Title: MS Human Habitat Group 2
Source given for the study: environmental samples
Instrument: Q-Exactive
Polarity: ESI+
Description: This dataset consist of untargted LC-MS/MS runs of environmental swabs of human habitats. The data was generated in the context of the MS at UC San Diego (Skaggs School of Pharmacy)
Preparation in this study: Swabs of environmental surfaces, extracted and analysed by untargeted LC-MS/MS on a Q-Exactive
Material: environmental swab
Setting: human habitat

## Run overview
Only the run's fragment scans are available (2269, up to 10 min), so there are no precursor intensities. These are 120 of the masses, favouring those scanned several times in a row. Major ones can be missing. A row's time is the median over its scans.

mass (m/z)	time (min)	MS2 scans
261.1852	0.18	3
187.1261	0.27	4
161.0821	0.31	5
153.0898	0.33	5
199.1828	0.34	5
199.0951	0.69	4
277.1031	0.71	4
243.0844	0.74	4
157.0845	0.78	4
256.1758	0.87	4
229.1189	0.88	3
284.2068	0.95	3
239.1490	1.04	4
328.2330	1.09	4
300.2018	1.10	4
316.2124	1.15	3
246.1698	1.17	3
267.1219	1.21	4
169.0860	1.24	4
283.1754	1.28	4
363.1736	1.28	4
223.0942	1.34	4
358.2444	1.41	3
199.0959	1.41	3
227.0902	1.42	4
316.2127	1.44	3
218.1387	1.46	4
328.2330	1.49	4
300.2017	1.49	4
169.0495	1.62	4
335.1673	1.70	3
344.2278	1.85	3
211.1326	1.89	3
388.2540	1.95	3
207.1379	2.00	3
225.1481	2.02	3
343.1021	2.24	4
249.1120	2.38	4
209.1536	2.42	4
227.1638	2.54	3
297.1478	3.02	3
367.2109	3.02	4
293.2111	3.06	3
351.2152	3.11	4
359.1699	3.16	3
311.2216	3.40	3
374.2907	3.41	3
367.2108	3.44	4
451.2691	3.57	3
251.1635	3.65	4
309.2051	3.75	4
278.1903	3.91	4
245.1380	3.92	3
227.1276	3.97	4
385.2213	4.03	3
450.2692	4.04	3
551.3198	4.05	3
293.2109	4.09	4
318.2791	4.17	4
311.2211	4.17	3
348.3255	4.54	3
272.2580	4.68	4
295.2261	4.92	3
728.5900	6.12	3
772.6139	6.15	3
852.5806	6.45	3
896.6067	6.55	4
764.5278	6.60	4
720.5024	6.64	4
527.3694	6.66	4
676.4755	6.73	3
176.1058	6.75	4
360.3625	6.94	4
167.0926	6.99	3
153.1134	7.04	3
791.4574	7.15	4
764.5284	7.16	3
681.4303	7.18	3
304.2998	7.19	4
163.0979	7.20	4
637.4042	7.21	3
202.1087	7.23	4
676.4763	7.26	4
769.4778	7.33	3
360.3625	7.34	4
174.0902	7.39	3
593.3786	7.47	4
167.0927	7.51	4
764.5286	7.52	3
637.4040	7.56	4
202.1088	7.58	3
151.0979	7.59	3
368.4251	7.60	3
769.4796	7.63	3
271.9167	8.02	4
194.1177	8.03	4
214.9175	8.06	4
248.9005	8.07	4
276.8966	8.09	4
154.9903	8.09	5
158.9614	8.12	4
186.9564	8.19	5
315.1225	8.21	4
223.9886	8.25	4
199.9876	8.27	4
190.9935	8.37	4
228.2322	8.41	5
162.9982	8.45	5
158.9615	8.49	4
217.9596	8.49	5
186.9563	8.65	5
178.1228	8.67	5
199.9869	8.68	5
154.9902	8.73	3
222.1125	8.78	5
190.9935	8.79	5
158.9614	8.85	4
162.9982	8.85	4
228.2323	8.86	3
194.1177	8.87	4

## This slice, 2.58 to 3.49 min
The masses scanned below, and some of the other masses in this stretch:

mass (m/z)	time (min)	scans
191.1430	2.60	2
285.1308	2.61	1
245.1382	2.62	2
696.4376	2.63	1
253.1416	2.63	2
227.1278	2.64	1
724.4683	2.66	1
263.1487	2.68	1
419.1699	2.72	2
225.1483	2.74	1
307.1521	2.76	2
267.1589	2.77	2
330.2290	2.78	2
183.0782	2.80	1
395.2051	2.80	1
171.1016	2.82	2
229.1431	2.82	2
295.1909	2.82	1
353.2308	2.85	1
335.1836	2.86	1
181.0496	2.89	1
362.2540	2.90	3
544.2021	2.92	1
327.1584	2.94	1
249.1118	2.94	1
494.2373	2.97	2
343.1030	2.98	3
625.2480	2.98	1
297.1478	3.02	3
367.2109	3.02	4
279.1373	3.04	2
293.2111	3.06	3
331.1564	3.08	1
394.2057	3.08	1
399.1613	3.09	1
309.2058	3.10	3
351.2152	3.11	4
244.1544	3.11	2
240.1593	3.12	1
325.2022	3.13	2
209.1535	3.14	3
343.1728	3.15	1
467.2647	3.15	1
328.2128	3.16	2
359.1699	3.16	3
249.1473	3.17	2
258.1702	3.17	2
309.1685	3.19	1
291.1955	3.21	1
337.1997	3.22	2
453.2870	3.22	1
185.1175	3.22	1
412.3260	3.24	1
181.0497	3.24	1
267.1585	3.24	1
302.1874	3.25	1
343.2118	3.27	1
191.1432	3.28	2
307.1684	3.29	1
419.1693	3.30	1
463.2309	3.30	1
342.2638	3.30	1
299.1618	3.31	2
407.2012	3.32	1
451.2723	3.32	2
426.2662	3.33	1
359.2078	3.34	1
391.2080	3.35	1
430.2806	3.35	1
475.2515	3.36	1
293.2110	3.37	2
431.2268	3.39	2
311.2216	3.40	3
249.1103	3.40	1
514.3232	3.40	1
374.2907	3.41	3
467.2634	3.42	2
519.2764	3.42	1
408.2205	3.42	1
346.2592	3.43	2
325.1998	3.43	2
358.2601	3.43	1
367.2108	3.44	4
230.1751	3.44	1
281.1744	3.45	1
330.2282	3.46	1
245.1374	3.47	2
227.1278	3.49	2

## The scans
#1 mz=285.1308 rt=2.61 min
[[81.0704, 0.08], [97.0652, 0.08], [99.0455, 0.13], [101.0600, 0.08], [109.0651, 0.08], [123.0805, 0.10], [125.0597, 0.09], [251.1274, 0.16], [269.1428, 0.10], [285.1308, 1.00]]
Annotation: Composition C12H22NaO6+; not identified further. Another ion of the same compound would help confirm this.
Fragment ions: 81.0704 C6H9+; 97.0652 C6H9O+; 101.0600 C5H9O2+; 109.0651 C7H9O+; 123.0805 C8H11O+; 125.0597 C7H9O2+; 285.1308 C12H22NaO6+ precursor

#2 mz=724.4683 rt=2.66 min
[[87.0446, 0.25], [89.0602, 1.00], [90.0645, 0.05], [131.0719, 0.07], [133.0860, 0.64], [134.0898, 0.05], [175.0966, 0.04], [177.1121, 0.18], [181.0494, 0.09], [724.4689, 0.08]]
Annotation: Tentative composition C32H70NO16+.
Ranked candidates for C32H66O16 [M+NH4]+: OCCOCCOCCOCCOCCOCCOCCOCCCCOCCOCCOCCOCCOCCOCCOCCO (in silico) (11%); CCOCCOCCOCCOCCOCCOCCOCCOCCOCCOCCOCCOCCOCCOCCOCCO (4%); other (85%)
Fragment ions: 87.0446 C4H7O2+; 89.0602 C4H9O2+; 177.1121 C8H17O4+; 181.0494 C9H9O4+; 724.4689 C32H70NO16+ precursor

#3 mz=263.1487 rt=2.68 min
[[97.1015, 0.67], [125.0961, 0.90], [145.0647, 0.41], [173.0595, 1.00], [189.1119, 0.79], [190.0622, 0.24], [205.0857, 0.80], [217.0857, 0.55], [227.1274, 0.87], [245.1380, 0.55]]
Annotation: Composition C12H23O6+; not identified further.
Fragment ions: 97.1015 C7H13+; 125.0961 C8H13O+; 145.0647 C10H9O+; 189.1119 C9H17O4+; 227.1274 C12H19O4+; 245.1380 C12H21O5+

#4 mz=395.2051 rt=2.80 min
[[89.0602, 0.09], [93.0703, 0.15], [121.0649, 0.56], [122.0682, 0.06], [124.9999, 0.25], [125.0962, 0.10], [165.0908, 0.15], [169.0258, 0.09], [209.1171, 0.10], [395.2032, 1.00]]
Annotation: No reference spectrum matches. Formula: undetermined. Small ions: 121.0649 C8H9O+, 93.0703 C7H9+, 89.0602 C4H9O2+. Possible markers: 89.0602 (polyethylene glycol unit).

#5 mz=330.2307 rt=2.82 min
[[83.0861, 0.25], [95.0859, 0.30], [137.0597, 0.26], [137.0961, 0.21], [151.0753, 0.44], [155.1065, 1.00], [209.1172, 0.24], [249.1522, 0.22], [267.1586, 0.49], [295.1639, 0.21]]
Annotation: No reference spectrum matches. Formula: undetermined. Small ions: 95.0859 C7H11+, 83.0861 C6H11+.

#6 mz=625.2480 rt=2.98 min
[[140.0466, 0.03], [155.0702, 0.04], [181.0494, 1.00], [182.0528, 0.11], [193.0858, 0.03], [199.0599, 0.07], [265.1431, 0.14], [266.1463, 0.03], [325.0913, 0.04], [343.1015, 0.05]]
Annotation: Tentatively COc1cc(C(=O)OCC2OC(OC3CC4(C)COC(C)(C3)C4(O)C=CC(C)=CC(=O)O)C(O)C(O)C2O)cc(OC)c1O or a related isomer (C30H40O14, [M+H]+). Likely class: Tannins.
Fragment ions: 155.0702 C8H11O3+; 181.0494 C9H9O4+; 199.0599 C9H11O5+; 265.1431 C15H21O4+; 325.0913 C15H17O8+; 343.1015 C15H19O9+

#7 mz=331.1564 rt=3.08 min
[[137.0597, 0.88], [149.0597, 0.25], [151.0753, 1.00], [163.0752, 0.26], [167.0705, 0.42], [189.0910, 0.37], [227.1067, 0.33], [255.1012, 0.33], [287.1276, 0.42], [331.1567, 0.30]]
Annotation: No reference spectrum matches. Formula: undetermined.

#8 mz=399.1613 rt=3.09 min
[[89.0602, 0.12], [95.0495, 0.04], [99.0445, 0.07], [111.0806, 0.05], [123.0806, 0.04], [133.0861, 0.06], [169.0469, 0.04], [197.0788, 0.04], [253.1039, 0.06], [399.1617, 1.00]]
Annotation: C17H28NaO9+; most likely C17H28O9 as [M+Na]+. No structure assigned. Another ion of the same compound would help confirm this.
Fragment ions: 89.0602 C4H9O2+; 95.0495 C6H7O+; 99.0445 C5H7O2+; 111.0806 C7H11O+; 123.0806 C8H11O+; 169.0469 C6H10NaO4+; 197.0788 C8H14NaO4+; 253.1039 C11H18NaO5+; 399.1617 C17H28NaO9+ precursor

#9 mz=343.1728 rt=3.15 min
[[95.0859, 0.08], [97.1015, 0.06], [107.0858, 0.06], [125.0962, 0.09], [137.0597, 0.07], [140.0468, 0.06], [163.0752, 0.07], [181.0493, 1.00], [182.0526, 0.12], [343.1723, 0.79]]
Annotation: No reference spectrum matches. Formula candidates: C15H28NaO7+, score 0.21. Small ions: 107.0858 C8H11+, 97.1015 C7H13+, 95.0859 C7H11+.

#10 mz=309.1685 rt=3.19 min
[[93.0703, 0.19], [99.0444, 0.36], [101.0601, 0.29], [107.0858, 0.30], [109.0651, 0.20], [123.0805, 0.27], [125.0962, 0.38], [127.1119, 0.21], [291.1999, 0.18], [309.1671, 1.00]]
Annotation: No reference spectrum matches. Formula candidates: C17H25O5+, score 0.44. Small ions: 109.0651 C7H9O+, 107.0858 C8H11+, 101.0601 C5H9O2+, 99.0444 C5H7O2+, 93.0703 C7H9+.

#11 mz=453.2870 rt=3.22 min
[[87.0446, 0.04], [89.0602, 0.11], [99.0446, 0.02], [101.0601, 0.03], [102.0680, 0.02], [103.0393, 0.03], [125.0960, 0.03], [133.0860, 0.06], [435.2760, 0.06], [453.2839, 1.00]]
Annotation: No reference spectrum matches. Formula: undetermined. Precursor loses H2O to 435.2760. Small ions: 103.0393 C4H7O3+, 101.0601 C5H9O2+, 99.0446 C5H7O2+, 89.0602 C4H9O2+, 87.0446 C4H7O2+. Possible markers: 89.0602 (polyethylene glycol unit).

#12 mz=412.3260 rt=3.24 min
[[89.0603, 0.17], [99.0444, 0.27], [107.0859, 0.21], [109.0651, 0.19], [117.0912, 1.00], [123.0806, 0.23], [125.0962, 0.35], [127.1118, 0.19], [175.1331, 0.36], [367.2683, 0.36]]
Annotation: Tentative composition C20H46NO7+.
Ranked candidates for C20H42O7 [M+NH4]+: CCOCC(C)OCC(C)OCC(C)OCC(C)OCC(C)OCC(C)O (21%); CCOC(C)COC(C)COC(C)COC(C)COC(C)COC(C)CO (9%); other (70%)
Fragment ions: 89.0603 C4H9O2+; 99.0444 C5H7O2+; 107.0859 C8H11+; 109.0651 C7H9O+; 117.0912 C6H13O2+; 123.0806 C8H11O+; 125.0962 C8H13O+; 127.1118 C8H15O+; 175.1331 C9H19O3+; 367.2683 C18H39O7+

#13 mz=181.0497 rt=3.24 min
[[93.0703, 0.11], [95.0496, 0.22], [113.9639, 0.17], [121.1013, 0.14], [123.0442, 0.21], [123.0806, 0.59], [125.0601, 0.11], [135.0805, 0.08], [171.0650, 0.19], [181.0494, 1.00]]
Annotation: Composition C9H9O4+; not identified further.

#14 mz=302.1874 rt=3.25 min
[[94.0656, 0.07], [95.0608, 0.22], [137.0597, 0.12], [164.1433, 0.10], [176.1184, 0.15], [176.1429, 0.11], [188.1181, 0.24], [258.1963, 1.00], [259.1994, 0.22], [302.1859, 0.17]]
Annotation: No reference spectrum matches. Formula candidates: C17H24N3O2+, score 0.42. Small ions: 164.1433 C11H18N+, 95.0608 C5H7N2+, 94.0656 C6H8N+.

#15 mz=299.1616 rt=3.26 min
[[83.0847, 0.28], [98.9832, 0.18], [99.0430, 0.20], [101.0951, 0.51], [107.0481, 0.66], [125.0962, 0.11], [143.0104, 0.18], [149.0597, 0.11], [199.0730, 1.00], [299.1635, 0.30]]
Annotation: Tentatively Bis(2-butoxyethyl) hydrogen phosphate, CCCCOCCOP(=O)(O)OCCOCCCC (C12H27O6P, [M+H]+). Likely class: Organic phosphoric acids and derivatives. A better scan would help confirm this.
Ranked candidates for C12H27O6P [M+H]+: Bis(2-butoxyethyl) hydrogen phosphate, CCCCOCCOP(=O)(O)OCCOCCCC (57%); other (43%)
Fragment ions: 83.0847 C6H11+; 125.0962 C8H13O+; 143.0104 C2H8O5P+; 149.0597 C9H9O2+; 199.0730 C6H16O5P+; 299.1635 C12H28O6P+ precursor

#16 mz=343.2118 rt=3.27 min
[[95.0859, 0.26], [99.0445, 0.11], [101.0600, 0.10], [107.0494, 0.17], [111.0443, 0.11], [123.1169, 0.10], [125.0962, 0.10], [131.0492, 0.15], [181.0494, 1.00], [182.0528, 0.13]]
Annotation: Tentative composition C18H31O6+. Another ion of the same compound would help confirm this.
Fragment ions: 95.0859 C7H11+; 99.0445 C5H7O2+; 101.0600 C5H9O2+; 107.0494 C7H7O+; 111.0443 C6H7O2+; 123.1169 C9H15+; 125.0962 C8H13O+; 131.0492 C9H7O+; 181.0494 C9H9O4+

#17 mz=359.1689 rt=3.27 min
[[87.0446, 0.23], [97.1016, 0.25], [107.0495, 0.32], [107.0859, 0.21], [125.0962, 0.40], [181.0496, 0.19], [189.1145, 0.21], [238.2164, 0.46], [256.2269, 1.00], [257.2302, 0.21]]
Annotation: Tentative composition C17H27O8+. A better scan would help confirm this.
Fragment ions: 87.0446 C4H7O2+; 97.1016 C7H13+; 107.0495 C7H7O+; 107.0859 C8H11+; 125.0962 C8H13O+; 181.0496 C9H9O4+

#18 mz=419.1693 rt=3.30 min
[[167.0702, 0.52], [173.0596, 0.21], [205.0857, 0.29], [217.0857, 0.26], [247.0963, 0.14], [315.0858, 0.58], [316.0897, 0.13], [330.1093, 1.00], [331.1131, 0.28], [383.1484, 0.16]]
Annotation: Likely syringaresinol, COc1cc(C2OCC3C(c4cc(OC)c(O)c(OC)c4)OCC23)cc(OC)c1O or a close isomer (C22H26O8, [M+H]+).
Ranked candidates for C22H26O8 [M+H]+: syringaresinol, COc1cc(C2OCC3C(c4cc(OC)c(O)c(OC)c4)OCC23)cc(OC)c1O (33%); other (67%)
Fragment ions: 167.0702 C9H11O3+; 173.0596 C11H9O2+; 205.0857 C12H13O3+; 217.0857 C13H13O3+; 247.0963 C14H15O4+; 315.0858 C17H15O6+; 330.1093 C18H18O6+•; 383.1484 C22H23O6+

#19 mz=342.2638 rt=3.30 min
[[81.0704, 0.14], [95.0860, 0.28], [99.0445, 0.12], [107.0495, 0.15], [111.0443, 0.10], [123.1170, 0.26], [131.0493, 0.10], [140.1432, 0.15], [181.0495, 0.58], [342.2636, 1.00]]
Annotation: Tentative composition C19H36NO4+.
Fragment ions: 81.0704 C6H9+; 95.0860 C7H11+; 99.0445 C5H7O2+; 107.0495 C7H7O+; 111.0443 C6H7O2+; 123.1170 C9H15+; 131.0493 C9H7O+; 140.1432 C9H18N+; 342.2636 C19H36NO4+ precursor

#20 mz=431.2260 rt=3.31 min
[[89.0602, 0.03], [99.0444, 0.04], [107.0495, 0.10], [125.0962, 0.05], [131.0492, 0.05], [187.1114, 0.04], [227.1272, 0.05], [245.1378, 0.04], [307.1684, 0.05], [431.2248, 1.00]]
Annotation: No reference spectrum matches. Formula: undetermined. Small ions: 107.0495 C7H7O+, 99.0444 C5H7O2+, 89.0602 C4H9O2+. Possible markers: 89.0602 (polyethylene glycol unit).

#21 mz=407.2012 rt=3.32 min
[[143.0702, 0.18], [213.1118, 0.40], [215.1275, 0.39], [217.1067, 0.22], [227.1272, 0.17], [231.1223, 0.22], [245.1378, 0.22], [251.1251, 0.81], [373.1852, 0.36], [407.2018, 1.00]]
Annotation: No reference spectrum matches. Formula candidates: C17H31N2O9+, score 0.43.

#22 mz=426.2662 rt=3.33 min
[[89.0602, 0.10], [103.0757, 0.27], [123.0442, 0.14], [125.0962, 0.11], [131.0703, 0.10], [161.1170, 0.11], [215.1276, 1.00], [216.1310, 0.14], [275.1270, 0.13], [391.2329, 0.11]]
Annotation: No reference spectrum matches. Formula: undetermined. Small ions: 123.0442 C7H7O2+, 103.0757 C5H11O2+, 89.0602 C4H9O2+.

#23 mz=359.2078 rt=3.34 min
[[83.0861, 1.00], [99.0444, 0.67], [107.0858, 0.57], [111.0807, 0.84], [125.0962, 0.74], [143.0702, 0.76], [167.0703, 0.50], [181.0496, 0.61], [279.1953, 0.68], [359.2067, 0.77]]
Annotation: Tentative composition C18H31O7+. Another ion of the same compound would help confirm this.
Fragment ions: 83.0861 C6H11+; 99.0444 C5H7O2+; 107.0858 C8H11+; 111.0807 C7H11O+; 125.0962 C8H13O+; 143.0702 C7H11O3+; 167.0703 C9H11O3+; 181.0496 C9H9O4+; 279.1953 C17H27O3+; 359.2067 C18H31O7+ precursor

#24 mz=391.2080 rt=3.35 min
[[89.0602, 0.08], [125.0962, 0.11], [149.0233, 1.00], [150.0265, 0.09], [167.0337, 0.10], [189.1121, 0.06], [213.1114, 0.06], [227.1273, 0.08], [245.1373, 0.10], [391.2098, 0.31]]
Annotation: Tentative composition C20H32NaO6+. A better scan would help confirm this.
Fragment ions: 89.0602 C4H9O2+; 125.0962 C8H13O+; 149.0233 C8H5O3+; 167.0337 C8H7O4+; 189.1121 C9H17O4+; 213.1114 C11H17O4+; 227.1273 C12H19O4+; 245.1373 C10H22NaO5+; 391.2098 C20H32NaO6+ precursor

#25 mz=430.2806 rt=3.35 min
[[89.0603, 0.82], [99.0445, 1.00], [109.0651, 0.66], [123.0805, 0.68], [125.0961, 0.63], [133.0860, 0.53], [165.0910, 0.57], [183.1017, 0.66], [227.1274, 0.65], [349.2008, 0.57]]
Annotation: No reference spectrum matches. Formula candidates: C22H40NO7+, score 0.77. If C22H40NO7+: fragment formulas: 349.2008 C20H29O5+, 227.1274 C12H19O4+, 183.1017 C10H15O3+, 165.0910 C10H13O2+, 125.0961 C8H13O+, 123.0805 C8H11O+, 109.0651 C7H9O+, 99.0445 C5H7O2+, 89.0603 C4H9O2+.

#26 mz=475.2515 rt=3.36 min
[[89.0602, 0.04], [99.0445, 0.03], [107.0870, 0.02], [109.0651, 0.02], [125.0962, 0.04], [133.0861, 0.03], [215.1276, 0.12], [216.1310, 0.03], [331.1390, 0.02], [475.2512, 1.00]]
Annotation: C21H40NaO10+; most likely C21H40O10 as [M+Na]+. No structure assigned. Another ion of the same compound would help confirm this.
Fragment ions: 89.0602 C4H9O2+; 99.0445 C5H7O2+; 109.0651 C7H9O+; 125.0962 C8H13O+; 215.1276 C11H19O4+; 475.2512 C21H40NaO10+ precursor

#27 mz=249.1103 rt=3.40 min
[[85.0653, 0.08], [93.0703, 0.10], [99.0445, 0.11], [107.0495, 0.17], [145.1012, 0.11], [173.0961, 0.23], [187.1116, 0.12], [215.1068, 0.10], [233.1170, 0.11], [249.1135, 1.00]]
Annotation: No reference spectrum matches. Formula: undetermined. Small ions: 145.1012 C11H13+, 107.0495 C7H7O+, 99.0445 C5H7O2+, 93.0703 C7H9+, 85.0653 C5H9O+.

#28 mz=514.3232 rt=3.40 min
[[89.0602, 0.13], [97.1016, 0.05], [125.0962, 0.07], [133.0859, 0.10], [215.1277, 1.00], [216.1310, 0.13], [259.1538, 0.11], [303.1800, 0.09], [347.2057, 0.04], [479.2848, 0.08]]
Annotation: C23H48NO11+; most likely C23H44O11 as [M+NH4]+. No structure assigned.
Fragment ions: 89.0602 C4H9O2+; 97.1016 C7H13+; 125.0962 C8H13O+; 215.1277 C11H19O4+; 259.1538 C13H23O5+; 479.2848 C23H43O10+

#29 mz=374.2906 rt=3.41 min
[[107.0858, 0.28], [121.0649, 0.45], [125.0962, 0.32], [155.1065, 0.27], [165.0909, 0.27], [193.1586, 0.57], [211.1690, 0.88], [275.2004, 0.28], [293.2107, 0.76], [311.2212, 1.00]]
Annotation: Tentative composition C20H40NO5+. The call may need more than this one scan.
Fragment ions: 107.0858 C8H11+; 121.0649 C8H9O+; 125.0962 C8H13O+; 155.1065 C9H15O2+; 165.0909 C10H13O2+; 193.1586 C13H21O+; 211.1690 C13H23O2+; 275.2004 C18H27O2+; 293.2107 C18H29O3+; 311.2212 C18H31O4+

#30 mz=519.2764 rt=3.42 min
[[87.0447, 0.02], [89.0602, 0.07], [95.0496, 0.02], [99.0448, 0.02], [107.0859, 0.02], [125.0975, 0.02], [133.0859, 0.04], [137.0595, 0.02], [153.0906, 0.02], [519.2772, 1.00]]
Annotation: C23H44NaO11+; most likely C23H44O11 as [M+Na]+. No structure assigned. Another ion of the same compound would help confirm this.
Fragment ions: 87.0447 C4H7O2+; 89.0602 C4H9O2+; 95.0496 C6H7O+; 99.0448 C5H7O2+; 107.0859 C8H11+; 137.0595 C8H9O2+; 153.0906 C9H13O2+; 519.2772 C23H44NaO11+ precursor

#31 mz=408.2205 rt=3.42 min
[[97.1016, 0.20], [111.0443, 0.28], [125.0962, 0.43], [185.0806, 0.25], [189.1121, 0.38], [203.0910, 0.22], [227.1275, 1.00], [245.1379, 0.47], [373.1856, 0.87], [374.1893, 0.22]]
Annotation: Tentative composition C18H34NO9+.
Fragment ions: 97.1016 C7H13+; 111.0443 C6H7O2+; 125.0962 C8H13O+; 185.0806 C9H13O4+; 189.1121 C9H17O4+; 203.0910 C9H15O5+; 227.1275 C12H19O4+; 245.1379 C12H21O5+; 373.1856 C18H29O8+

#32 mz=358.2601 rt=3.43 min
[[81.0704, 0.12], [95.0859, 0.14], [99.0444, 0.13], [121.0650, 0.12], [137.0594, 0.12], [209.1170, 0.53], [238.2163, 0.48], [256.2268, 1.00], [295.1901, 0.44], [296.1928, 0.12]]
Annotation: Tentative composition C19H36NO5+. A better scan would help confirm this.
Fragment ions: 81.0704 C6H9+; 95.0859 C7H11+; 99.0444 C5H7O2+; 121.0650 C8H9O+; 137.0594 C8H9O2+; 238.2163 C15H28NO+; 256.2268 C15H30NO2+; 295.1901 C17H27O4+

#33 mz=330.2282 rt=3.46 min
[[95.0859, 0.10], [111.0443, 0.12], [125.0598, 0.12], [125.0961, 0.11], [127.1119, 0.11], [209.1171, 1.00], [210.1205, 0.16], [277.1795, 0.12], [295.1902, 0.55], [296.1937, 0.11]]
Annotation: C17H32NO5+; most likely C17H28O5 as [M+NH4]+. No structure assigned. Much of the strong signal is not assigned to this ion.

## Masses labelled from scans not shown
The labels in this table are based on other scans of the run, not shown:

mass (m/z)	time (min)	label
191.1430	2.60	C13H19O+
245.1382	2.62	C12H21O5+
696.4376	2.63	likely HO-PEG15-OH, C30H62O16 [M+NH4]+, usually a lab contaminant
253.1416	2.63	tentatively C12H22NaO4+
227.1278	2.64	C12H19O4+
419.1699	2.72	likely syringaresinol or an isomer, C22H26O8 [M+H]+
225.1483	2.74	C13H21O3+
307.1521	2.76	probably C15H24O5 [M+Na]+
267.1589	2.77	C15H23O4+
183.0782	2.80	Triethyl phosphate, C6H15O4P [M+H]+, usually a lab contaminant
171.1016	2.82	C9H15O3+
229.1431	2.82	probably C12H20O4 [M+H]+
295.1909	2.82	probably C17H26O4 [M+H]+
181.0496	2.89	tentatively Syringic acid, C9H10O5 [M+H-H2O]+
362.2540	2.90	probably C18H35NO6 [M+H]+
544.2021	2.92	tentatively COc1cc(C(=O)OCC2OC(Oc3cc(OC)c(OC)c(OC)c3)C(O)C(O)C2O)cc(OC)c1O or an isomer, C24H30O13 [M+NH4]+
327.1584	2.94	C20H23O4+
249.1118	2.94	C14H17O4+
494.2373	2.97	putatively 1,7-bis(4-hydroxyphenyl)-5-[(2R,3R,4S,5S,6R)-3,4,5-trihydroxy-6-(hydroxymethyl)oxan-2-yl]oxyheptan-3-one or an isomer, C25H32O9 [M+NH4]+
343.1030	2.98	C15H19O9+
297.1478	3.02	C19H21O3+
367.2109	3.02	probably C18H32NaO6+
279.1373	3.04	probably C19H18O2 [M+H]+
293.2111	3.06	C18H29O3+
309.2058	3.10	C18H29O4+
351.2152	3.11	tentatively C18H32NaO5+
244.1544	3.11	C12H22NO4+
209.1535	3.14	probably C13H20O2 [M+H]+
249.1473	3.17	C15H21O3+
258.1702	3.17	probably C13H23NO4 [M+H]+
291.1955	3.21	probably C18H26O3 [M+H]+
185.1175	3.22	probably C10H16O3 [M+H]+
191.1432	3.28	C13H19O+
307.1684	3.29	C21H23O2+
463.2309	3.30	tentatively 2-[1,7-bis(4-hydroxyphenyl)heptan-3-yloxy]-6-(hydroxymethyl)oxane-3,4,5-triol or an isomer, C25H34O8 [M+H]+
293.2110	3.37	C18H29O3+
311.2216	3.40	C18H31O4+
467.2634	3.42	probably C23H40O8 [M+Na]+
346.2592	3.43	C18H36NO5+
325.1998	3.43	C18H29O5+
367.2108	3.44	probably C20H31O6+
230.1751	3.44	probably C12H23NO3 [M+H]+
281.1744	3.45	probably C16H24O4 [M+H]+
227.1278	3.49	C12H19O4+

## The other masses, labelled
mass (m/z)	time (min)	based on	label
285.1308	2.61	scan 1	probably C12H22NaO6+
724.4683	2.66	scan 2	tentatively C32H70NO16+, in a PEG-type series, so probably a contaminant
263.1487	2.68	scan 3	C12H23O6+
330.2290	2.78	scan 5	unassigned
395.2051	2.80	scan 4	unassigned
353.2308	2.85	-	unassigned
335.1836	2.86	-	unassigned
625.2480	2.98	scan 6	tentatively COc1cc(C(=O)OCC2OC(OC3CC4(C)COC(C)(C3)C4(O)C=CC(C)=CC(=O)O)C(O)C(O)C2O)cc(OC)c1O or an isomer, C30H40O14 [M+H]+
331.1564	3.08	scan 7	unassigned
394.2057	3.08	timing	probably [M+NH4]+ of the molecule that gives 399.1613 (C17H28O9)
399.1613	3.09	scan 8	probably C17H28O9 [M+Na]+
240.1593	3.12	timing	probably [M+H-H2O]+ of the molecule that gives 258.1702 (C13H23NO4)
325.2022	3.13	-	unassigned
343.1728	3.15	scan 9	unassigned
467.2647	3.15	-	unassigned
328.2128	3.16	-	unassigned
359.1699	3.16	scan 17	tentatively C17H27O8+
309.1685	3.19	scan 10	unassigned
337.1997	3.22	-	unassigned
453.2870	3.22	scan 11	unassigned
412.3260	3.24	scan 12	tentatively C20H46NO7+
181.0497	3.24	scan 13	probably C9H9O4+
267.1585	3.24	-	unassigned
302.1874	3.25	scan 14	unassigned
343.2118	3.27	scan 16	tentatively C18H31O6+
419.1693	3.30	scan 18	likely syringaresinol or an isomer, C22H26O8 [M+H]+
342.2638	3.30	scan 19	tentatively C19H36NO4+
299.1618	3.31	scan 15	tentatively Bis(2-butoxyethyl) hydrogen phosphate, C12H27O6P [M+H]+, usually a lab contaminant
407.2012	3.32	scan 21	unassigned
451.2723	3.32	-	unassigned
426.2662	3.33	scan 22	unassigned
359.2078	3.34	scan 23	tentatively C18H31O7+
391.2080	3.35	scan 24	tentatively C20H32NaO6+
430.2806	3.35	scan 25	unassigned
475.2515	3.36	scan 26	probably C21H40O10 [M+Na]+
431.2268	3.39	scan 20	unassigned
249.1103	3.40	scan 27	unassigned
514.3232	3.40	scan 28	probably C23H44O11 [M+NH4]+
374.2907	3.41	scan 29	tentatively C20H40NO5+
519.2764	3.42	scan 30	probably C23H44O11 [M+Na]+
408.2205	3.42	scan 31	tentatively C18H34NO9+
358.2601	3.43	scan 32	tentatively C19H36NO5+
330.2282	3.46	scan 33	probably C17H28O5 [M+NH4]+ (the spectrum may be mixed)
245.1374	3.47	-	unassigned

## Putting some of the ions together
- At 3.09 min, 2 masses probably come from one molecule, C17H28O9: 399.1613 [M+Na]+ and 394.2057 [M+NH4]+.
- At 3.17 min, 2 masses probably come from one molecule, C13H23NO4: 258.1702 [M+H]+ and 240.1593 [M+H-H2O]+.